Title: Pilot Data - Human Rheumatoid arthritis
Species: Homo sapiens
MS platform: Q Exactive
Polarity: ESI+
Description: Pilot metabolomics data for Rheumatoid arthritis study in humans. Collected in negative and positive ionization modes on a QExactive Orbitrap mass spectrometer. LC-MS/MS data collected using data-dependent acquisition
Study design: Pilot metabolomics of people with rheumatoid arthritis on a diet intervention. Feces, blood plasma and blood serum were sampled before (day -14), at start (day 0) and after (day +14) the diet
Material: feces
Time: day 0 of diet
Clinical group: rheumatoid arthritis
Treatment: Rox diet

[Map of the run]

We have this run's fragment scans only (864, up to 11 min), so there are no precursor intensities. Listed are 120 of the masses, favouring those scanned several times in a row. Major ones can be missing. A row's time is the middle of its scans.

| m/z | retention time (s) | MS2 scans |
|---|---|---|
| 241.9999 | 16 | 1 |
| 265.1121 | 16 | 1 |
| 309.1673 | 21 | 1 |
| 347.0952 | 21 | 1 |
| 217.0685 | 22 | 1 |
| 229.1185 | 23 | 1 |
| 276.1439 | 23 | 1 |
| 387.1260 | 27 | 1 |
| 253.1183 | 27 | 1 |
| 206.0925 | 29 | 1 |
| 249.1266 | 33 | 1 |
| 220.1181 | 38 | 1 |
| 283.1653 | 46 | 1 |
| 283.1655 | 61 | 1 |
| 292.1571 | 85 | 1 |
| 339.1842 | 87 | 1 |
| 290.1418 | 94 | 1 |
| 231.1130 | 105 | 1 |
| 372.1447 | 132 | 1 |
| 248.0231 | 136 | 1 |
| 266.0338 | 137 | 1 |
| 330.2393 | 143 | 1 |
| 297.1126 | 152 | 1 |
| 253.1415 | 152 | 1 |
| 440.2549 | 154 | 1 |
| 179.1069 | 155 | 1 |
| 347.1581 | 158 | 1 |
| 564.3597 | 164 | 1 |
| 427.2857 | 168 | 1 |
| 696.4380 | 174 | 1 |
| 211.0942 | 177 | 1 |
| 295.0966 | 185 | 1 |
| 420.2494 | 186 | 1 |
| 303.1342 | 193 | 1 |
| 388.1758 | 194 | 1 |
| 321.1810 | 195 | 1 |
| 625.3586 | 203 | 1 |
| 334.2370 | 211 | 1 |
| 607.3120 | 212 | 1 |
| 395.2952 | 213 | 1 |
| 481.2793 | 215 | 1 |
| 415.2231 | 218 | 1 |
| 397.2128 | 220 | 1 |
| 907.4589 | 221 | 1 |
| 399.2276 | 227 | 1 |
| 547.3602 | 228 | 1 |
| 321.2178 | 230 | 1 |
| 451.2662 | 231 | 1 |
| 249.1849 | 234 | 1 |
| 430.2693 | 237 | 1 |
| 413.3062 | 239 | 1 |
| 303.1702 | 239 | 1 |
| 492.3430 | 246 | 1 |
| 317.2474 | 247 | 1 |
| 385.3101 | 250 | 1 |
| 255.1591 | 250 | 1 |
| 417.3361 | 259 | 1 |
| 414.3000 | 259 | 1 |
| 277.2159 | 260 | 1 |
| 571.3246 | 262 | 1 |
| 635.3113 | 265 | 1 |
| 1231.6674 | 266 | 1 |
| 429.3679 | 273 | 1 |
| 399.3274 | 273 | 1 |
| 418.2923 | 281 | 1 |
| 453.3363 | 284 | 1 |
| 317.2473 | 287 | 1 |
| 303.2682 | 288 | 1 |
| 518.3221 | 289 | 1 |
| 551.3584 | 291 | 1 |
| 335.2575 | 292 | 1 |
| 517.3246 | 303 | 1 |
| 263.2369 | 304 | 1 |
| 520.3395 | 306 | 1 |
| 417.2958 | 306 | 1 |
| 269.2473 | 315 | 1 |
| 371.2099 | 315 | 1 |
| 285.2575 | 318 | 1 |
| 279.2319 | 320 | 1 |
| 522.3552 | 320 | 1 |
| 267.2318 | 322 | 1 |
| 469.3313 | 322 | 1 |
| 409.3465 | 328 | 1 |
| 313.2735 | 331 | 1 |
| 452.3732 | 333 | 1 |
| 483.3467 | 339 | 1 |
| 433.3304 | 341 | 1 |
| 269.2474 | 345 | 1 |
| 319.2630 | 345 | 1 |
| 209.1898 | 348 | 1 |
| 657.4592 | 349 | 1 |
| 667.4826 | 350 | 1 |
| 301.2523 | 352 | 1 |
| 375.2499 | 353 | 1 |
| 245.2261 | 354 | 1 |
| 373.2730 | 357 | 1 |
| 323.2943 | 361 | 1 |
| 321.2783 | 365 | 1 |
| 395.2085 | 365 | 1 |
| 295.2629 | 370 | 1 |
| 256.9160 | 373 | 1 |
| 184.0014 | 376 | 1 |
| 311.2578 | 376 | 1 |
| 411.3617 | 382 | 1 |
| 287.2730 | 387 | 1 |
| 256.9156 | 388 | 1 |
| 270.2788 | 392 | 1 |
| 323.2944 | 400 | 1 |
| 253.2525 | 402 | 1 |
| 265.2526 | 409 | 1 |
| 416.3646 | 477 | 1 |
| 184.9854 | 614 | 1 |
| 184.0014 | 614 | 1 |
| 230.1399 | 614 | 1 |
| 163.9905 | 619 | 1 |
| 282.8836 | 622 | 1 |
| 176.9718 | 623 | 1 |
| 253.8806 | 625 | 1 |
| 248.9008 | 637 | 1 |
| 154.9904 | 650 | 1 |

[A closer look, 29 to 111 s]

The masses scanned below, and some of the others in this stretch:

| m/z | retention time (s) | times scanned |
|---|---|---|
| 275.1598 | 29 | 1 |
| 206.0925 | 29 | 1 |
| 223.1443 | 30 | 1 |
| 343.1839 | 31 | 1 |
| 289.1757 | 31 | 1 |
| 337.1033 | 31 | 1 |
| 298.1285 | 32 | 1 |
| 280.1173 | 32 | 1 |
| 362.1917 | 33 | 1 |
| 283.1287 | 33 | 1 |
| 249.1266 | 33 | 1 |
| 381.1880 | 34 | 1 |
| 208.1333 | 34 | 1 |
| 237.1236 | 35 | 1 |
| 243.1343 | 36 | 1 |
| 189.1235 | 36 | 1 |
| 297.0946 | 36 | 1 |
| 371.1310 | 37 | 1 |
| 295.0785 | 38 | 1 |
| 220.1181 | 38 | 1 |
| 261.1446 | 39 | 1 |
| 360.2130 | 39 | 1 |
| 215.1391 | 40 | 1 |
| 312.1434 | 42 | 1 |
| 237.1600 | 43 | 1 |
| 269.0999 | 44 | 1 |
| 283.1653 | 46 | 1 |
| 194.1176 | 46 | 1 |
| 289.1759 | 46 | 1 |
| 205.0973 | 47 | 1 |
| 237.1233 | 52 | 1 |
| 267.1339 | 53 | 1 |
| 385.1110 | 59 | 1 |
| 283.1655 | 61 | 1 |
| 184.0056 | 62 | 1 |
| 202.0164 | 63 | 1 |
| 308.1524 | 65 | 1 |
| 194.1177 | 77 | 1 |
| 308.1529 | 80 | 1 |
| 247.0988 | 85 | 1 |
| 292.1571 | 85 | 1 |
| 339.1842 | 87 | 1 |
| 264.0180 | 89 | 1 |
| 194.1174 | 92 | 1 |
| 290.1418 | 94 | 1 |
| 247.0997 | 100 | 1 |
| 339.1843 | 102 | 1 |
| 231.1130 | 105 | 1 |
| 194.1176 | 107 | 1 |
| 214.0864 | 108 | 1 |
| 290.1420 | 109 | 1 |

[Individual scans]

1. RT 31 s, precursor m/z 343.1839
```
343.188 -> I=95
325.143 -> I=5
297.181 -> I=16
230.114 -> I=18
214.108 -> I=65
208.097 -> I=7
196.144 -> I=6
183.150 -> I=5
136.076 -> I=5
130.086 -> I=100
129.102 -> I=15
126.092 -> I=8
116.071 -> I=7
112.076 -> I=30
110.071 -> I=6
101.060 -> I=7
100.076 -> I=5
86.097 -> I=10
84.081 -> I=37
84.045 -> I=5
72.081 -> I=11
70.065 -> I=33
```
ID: Ion formula probably C16H27N2O6+.
Peak formulas, by exact mass:
  343.188: C16H27N2O6+ precursor
  297.181: C15H25N2O4+
  214.108: C10H16NO4+
  208.097: C11H14NO3+
  183.150: C10H19N2O+
  136.076: C8H10NO+
  130.086: C6H12NO2+
  129.102: C6H13N2O+
  126.092: C7H12NO+
  116.071: C5H10NO2+
  112.076: C6H10NO+
  101.060: C5H9O2+
  100.076: C5H10NO+
  86.097: C5H12N+
  84.081: C5H10N+
  84.045: C4H6NO+
  72.081: C4H10N+
  70.065: C4H8N+

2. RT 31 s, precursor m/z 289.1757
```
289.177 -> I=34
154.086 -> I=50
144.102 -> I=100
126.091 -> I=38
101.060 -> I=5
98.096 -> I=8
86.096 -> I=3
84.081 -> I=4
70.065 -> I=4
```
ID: Likely formula C13H24N2O5 ([M+H]+, ion C13H25N2O5+).
Peak formulas, by exact mass:
  289.177: C13H25N2O5+ precursor
  154.086: C8H12NO2+
  144.102: C7H14NO2+
  126.091: C7H12NO+
  101.060: C5H9O2+
  98.096: C6H12N+
  84.081: C5H10N+
  70.065: C4H8N+

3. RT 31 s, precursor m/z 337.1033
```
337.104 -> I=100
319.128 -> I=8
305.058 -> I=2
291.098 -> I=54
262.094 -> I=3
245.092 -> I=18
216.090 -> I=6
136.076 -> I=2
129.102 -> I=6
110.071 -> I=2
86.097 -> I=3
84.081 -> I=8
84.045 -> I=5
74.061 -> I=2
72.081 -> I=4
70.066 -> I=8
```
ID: Ion formula probably C15H17N2O7+.
Peak formulas, by exact mass:
  337.104: C15H17N2O7+ precursor
  291.098: C14H15N2O5+
  245.092: C13H13N2O3+
  216.090: C12H12N2O2+•
  86.097: C5H12N+
  84.081: C5H10N+
  84.045: C4H6NO+
  72.081: C4H10N+
  70.066: C4H8N+

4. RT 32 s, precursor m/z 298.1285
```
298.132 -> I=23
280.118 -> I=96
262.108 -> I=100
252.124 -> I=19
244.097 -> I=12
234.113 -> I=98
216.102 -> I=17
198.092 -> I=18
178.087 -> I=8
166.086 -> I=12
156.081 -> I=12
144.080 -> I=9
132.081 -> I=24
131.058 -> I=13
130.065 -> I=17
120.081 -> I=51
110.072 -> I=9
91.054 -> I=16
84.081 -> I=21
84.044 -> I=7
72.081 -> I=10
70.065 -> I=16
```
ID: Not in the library, but it fragments like a known compound (O=CC(NC(Cc1ccccc1)C(=O)O)C(O)C(O)C(O)CO) offset by -30.0106 = -CH2O. Ion C14H20NO6+, neutral C14H19NO6. Treat the relationship as a lead only.
Peak formulas, by exact mass:
  298.132: C14H20NO6+ precursor
  280.118: C14H18NO5+
  262.108: C14H16NO4+
  244.097: C14H14NO3+
  234.113: C13H16NO3+
  216.102: C13H14NO2+
  198.092: C13H12NO+
  178.087: C10H12NO2+
  166.086: C9H12NO2+
  156.081: C11H10N+
  144.080: C10H10N+
  132.081: C9H10N+
  130.065: C9H8N+
  120.081: C8H10N+
  91.054: C7H7+

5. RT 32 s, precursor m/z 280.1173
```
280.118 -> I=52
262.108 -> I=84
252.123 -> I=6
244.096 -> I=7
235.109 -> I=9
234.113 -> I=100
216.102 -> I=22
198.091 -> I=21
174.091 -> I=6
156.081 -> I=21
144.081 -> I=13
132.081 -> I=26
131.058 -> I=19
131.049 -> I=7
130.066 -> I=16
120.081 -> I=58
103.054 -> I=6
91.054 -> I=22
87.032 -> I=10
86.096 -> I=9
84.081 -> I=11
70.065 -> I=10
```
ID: The ion is C14H18NO5+. Class: Carboxylic acids and derivatives.
Peak formulas, by exact mass:
  280.118: C14H18NO5+ precursor
  262.108: C14H16NO4+
  252.123: C13H18NO4+
  244.096: C14H14NO3+
  234.113: C13H16NO3+
  216.102: C13H14NO2+
  198.091: C13H12NO+
  174.091: C11H12NO+
  156.081: C11H10N+
  144.081: C10H10N+
  132.081: C9H10N+
  131.049: C9H7O+
  130.066: C9H8N+
  120.081: C8H10N+
  103.054: C8H7+
  91.054: C7H7+
  86.096: C5H12N+
  84.081: C5H10N+
  70.065: C4H8N+

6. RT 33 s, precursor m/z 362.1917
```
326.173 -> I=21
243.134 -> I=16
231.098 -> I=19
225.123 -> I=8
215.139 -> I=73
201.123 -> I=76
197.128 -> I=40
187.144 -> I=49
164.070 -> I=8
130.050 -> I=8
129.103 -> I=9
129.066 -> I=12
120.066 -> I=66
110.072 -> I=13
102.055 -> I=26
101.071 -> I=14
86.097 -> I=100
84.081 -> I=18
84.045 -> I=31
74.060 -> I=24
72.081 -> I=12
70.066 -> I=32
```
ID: Likely formula C15H27N3O7 ([M+H]+, ion C15H28N3O7+). Class: Polypeptides.
Peak formulas, by exact mass:
  326.173: C15H24N3O5+
  243.134: C11H19N2O4+
  231.098: C9H15N2O5+
  225.123: C11H17N2O3+
  215.139: C10H19N2O3+
  201.123: C9H17N2O3+
  197.128: C10H17N2O2+
  187.144: C9H19N2O2+
  164.070: C9H10NO2+
  130.050: C5H8NO3+
  129.103: C6H13N2O+
  129.066: C5H9N2O2+
  120.066: C4H10NO3+
  110.072: C5H8N3+
  102.055: C4H8NO2+
  101.071: C4H9N2O+
  86.097: C5H12N+
  84.081: C5H10N+
  84.045: C4H6NO+
  74.060: C3H8NO+
  72.081: C4H10N+
  70.066: C4H8N+
Possible structures for C15H27N3O7 [M+H]+ (probability):
  Ile-Glu-Thr, CCC(C)C(N)C(=O)NC(CCC(=O)O)C(=O)NC(C(=O)O)C(C)O (0.25)
  Leu-Glu-Thr, CC(C)CC(N)C(=O)NC(CCC(=O)O)C(=O)NC(C(=O)O)C(C)O (0.05)
  other (0.70)

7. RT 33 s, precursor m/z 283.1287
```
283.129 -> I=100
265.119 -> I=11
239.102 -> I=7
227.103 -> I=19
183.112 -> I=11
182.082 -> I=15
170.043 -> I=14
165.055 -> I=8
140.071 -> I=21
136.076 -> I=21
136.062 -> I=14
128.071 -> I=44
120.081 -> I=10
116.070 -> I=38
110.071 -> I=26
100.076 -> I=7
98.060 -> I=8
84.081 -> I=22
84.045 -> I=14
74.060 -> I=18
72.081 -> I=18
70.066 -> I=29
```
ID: Likely formula C13H18N2O5 ([M+H]+, ion C13H19N2O5+).
Peak formulas, by exact mass:
  283.129: C13H19N2O5+ precursor
  265.119: C13H17N2O4+
  227.103: C10H15N2O4+
  183.112: C9H15N2O2+
  182.082: C9H12NO3+
  165.055: C9H9O3+
  140.071: C7H10NO2+
  136.076: C8H10NO+
  128.071: C6H10NO2+
  120.081: C8H10N+
  116.070: C5H10NO2+
  100.076: C5H10NO+
  98.060: C5H8NO+
  84.081: C5H10N+
  84.045: C4H6NO+
  74.060: C3H8NO+
  72.081: C4H10N+
  70.066: C4H8N+
Possible structures for C13H18N2O5 [M+H]+ (probability):
  Thr-Tyr, CC(O)C(N)C(=O)NC(Cc1ccc(O)cc1)C(=O)O (0.45)
  other (0.55)

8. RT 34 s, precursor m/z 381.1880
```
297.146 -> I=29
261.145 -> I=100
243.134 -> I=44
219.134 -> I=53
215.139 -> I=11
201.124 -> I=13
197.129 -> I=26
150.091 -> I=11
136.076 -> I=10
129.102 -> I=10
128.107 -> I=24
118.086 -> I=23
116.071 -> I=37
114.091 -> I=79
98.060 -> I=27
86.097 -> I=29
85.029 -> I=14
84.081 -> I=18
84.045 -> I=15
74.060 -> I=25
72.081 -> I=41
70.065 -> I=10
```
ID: Likely formula C15H28N2O9 ([M+H]+, ion C15H29N2O9+).
Peak formulas, by exact mass:
  261.145: C11H21N2O5+
  243.134: C11H19N2O4+
  219.134: C9H19N2O4+
  215.139: C10H19N2O3+
  201.124: C9H17N2O3+
  197.129: C10H17N2O2+
  150.091: C9H12NO+
  136.076: C8H10NO+
  129.102: C6H13N2O+
  128.107: C7H14NO+
  118.086: C5H12NO2+
  116.071: C5H10NO2+
  114.091: C6H12NO+
  98.060: C5H8NO+
  86.097: C5H12N+
  85.029: C4H5O2+
  84.081: C5H10N+
  84.045: C4H6NO+
  74.060: C3H8NO+
  72.081: C4H10N+
  70.065: C4H8N+

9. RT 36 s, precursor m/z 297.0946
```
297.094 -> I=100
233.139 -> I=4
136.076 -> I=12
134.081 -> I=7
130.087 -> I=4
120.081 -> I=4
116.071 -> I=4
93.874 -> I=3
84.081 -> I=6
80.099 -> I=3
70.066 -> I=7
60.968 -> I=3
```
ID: Fragments with one fitting formula: 136.076 C8H10NO+, 134.081 C5H12NO3+, 130.087 C6H12NO2+, 120.081 C8H10N+, 116.071 C5H10NO2+, 84.081 C5H10N+, 70.066 C4H8N+. Often a marker: 136.076 (tyrosine immonium), 120.081 (phenylalanine immonium), 84.081 (lysine or pipecolate immonium); isomers are possible. Formula: undetermined. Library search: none.

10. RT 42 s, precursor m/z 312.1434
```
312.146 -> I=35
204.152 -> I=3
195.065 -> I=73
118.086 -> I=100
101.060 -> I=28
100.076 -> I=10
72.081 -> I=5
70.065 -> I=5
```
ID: Ion formula probably C15H22NO6+.
Peak formulas, by exact mass:
  312.146: C15H22NO6+ precursor
  195.065: C10H11O4+
  118.086: C5H12NO2+
  101.060: C5H9O2+
  100.076: C5H10NO+
  72.081: C4H10N+
  70.065: C4H8N+

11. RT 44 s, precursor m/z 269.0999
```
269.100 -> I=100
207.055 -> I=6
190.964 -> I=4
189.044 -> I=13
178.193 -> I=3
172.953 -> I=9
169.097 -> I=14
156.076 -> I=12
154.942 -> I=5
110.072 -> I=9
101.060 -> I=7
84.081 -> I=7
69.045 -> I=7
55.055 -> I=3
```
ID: Fragments with one fitting formula: 156.076 C6H10N3O2+, 110.072 C5H8N3+, 101.060 C5H9O2+, 84.081 C5H10N+, 69.045 C3H5N2+, 55.055 C4H7+. Often a marker: 110.072 (histidine immonium), 84.081 (lysine or pipecolate immonium); isomers are possible. Formula: undetermined. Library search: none.

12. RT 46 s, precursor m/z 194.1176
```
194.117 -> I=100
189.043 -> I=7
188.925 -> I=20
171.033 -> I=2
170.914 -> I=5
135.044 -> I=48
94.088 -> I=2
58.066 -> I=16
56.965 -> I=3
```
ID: [M]+ of C11H16NO2; a weak lead is (4-carboxyphenyl)methyl-trimethylazanium, C[N+](C)(C)Cc1ccc(C(=O)O)cc1 or something close to it.
Peak formulas, by exact mass:
  194.117: C11H16NO2+ precursor
  135.044: C8H7O2+
  58.066: C3H8N+
Possible structures for C11H16NO2 [M]+ (probability):
  (4-carboxyphenyl)methyl-trimethylazanium, C[N+](C)(C)Cc1ccc(C(=O)O)cc1 (0.39)
  (3-carboxyphenyl)methyl-trimethylazanium, C[N+](C)(C)Cc1cccc(C(=O)O)c1 (0.03)
  other (0.58)

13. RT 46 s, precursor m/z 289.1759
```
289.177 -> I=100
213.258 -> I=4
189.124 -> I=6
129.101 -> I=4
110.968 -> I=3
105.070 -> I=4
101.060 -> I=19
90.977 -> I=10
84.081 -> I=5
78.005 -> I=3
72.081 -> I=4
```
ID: Likely formula C13H24N2O5 ([M+H]+, ion C13H25N2O5+). This scan alone may not settle the call.
Peak formulas, by exact mass:
  289.177: C13H25N2O5+ precursor
  189.124: C8H17N2O3+
  105.070: C8H9+
  101.060: C5H9O2+
  84.081: C5H10N+
  72.081: C4H10N+

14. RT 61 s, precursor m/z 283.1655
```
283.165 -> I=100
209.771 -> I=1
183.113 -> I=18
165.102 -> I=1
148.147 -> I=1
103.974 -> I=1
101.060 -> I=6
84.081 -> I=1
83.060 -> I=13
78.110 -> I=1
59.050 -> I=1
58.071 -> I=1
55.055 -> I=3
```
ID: Ion formula probably C14H23N2O4+.
Peak formulas, by exact mass:
  283.165: C14H23N2O4+ precursor
  183.113: C9H15N2O2+
  165.102: C9H13N2O+
  101.060: C5H9O2+
  84.081: C5H10N+
  83.060: C4H7N2+
  59.050: C3H7O+
  55.055: C4H7+
Possible structures for C14H23N2O4 [M]+ (probability):
  Cc1n(CCCCC(=O)O)cc[n+]1CCCCC(=O)O (in silico) (0.16)
  other (0.84)

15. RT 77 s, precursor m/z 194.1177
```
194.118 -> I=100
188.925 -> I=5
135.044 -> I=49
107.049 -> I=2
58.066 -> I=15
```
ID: Tentatively (4-carboxyphenyl)methyl-trimethylazanium, C[N+](C)(C)Cc1ccc(C(=O)O)cc1 (C11H16NO2, [M]+).
Peak formulas, by exact mass:
  194.118: C11H16NO2+ precursor
  135.044: C8H7O2+
  107.049: C7H7O+
  58.066: C3H8N+
Possible structures for C11H16NO2 [M]+ (probability):
  (4-carboxyphenyl)methyl-trimethylazanium, C[N+](C)(C)Cc1ccc(C(=O)O)cc1 (0.58)
  (3-carboxyphenyl)methyl-trimethylazanium, C[N+](C)(C)Cc1cccc(C(=O)O)c1 (0.06)
  other (0.36)

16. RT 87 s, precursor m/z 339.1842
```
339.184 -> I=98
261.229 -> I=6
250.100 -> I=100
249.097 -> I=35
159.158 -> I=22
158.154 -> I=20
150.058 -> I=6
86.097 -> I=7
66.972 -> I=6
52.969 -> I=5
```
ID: Fragments with one fitting formula: 158.154 C9H20NO+, 86.097 C5H12N+. Formula: undetermined. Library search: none.

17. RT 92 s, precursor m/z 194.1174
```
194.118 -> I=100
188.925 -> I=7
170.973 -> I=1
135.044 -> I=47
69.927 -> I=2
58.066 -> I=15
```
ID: Tentatively (4-carboxyphenyl)methyl-trimethylazanium, C[N+](C)(C)Cc1ccc(C(=O)O)cc1 (C11H16NO2, [M]+).
Peak formulas, by exact mass:
  194.118: C11H16NO2+ precursor
  135.044: C8H7O2+
  58.066: C3H8N+
Possible structures for C11H16NO2 [M]+ (probability):
  (4-carboxyphenyl)methyl-trimethylazanium, C[N+](C)(C)Cc1ccc(C(=O)O)cc1 (0.57)
  (3-carboxyphenyl)methyl-trimethylazanium, C[N+](C)(C)Cc1cccc(C(=O)O)c1 (0.06)
  other (0.37)

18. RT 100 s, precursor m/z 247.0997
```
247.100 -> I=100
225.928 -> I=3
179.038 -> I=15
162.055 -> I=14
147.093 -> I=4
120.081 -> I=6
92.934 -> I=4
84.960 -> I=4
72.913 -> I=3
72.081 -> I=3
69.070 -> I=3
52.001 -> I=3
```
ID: Ion formula probably C14H16ClN2+. Another ion of the same compound would help confirm this.

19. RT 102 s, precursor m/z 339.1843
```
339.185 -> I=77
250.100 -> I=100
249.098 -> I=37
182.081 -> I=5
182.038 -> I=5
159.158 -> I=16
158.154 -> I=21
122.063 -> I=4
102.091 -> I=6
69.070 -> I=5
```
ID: Fragments with one fitting formula: 158.154 C9H20NO+, 102.091 C5H12NO+. Formula: undetermined. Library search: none.

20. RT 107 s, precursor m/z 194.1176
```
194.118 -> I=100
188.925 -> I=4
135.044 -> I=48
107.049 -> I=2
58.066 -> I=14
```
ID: Tentatively (4-carboxyphenyl)methyl-trimethylazanium, C[N+](C)(C)Cc1ccc(C(=O)O)cc1 (C11H16NO2, [M]+).
Peak formulas, by exact mass:
  194.118: C11H16NO2+ precursor
  135.044: C8H7O2+
  107.049: C7H7O+
  58.066: C3H8N+
Possible structures for C11H16NO2 [M]+ (probability):
  (4-carboxyphenyl)methyl-trimethylazanium, C[N+](C)(C)Cc1ccc(C(=O)O)cc1 (0.57)
  (3-carboxyphenyl)methyl-trimethylazanium, C[N+](C)(C)Cc1cccc(C(=O)O)c1 (0.06)
  other (0.37)

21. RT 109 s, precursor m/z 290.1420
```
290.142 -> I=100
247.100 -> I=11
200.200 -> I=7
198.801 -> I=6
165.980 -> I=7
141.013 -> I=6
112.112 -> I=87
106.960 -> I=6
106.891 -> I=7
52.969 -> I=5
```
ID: Ion formula probably C16H21ClN3+.
Peak formulas, by exact mass:
  290.142: C16H21ClN3+ precursor
  247.100: C14H16ClN2+
  112.112: C7H14N+

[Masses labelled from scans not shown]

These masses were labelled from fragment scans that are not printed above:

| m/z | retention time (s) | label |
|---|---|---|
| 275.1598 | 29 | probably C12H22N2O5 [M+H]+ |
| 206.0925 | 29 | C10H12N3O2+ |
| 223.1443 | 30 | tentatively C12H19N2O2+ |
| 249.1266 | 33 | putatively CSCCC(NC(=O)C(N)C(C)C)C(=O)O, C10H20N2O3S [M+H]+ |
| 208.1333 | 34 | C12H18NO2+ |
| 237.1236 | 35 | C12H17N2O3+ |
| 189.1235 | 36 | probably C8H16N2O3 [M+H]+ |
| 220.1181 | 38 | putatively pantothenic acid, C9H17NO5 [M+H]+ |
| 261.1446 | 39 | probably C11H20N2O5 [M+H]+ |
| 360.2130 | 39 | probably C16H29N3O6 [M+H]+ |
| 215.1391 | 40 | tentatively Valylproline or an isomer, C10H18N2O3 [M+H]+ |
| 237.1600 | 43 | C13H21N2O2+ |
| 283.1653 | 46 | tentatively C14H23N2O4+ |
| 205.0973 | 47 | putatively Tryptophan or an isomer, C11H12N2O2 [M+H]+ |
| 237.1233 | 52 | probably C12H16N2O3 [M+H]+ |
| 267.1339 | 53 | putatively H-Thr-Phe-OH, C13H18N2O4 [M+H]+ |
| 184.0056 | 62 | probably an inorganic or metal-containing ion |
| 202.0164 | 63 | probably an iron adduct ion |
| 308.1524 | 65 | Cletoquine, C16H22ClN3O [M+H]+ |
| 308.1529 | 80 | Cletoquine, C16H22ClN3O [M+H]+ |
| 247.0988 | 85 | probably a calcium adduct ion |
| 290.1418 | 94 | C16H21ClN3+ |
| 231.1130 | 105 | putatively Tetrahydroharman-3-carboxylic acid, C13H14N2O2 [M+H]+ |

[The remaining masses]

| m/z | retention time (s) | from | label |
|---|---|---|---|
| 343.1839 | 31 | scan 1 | tentatively C16H27N2O6+ |
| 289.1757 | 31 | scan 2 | probably C13H24N2O5 [M+H]+ |
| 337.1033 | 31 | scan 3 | tentatively C15H17N2O7+ |
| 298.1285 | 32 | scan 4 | C14H20NO6+ |
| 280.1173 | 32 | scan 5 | C14H18NO5+ |
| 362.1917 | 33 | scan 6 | probably C15H27N3O7 [M+H]+ |
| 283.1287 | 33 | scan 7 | probably C13H18N2O5 [M+H]+ |
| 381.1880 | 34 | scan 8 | probably C15H28N2O9 [M+H]+ |
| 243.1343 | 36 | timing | probably [M+H-H2O]+ of the molecule that gives 261.1446 (C11H20N2O5) |
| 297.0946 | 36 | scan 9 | unlabelled |
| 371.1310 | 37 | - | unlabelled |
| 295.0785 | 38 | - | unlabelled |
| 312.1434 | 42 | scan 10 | tentatively C15H22NO6+ |
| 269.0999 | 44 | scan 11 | unlabelled |
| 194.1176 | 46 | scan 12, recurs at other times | tentatively (4-carboxyphenyl)methyl-trimethylazanium or an isomer, C11H16NO2 [M]+, usually a lab contaminant (perhaps background, or a peak's tail) |
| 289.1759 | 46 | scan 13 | probably C13H24N2O5 [M+H]+ |
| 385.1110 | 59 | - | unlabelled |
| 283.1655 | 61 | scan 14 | tentatively C14H23N2O4+ |
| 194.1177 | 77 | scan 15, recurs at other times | tentatively (4-carboxyphenyl)methyl-trimethylazanium, C11H16NO2 [M]+, usually a lab contaminant (perhaps background, or a peak's tail) |
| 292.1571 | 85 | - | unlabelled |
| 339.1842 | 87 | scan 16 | unlabelled |
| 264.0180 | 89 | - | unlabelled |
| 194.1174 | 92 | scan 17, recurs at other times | tentatively (4-carboxyphenyl)methyl-trimethylazanium, C11H16NO2 [M]+, usually a lab contaminant (perhaps background, or a peak's tail) |
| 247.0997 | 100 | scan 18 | tentatively C14H16ClN2+ |
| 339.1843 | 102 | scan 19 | unlabelled |
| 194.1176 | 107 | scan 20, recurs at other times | tentatively (4-carboxyphenyl)methyl-trimethylazanium, C11H16NO2 [M]+, usually a lab contaminant (perhaps background, or a peak's tail) |
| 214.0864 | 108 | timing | probably [M+H-NH3]+ of the molecule that gives 231.1130 (putatively Tetrahydroharman-3-carboxylic acid) |
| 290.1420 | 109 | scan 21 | tentatively C16H21ClN3+ |

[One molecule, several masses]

- At 39 s, 2 masses probably come from one molecule, C11H20N2O5: 261.1446 [M+H]+ and 243.1343 [M+H-H2O]+.
- At 105 s, 2 masses probably come from one molecule, putatively Tetrahydroharman-3-carboxylic acid (C13H14N2O2): 231.1130 [M+H]+ and 214.0864 [M+H-NH3]+.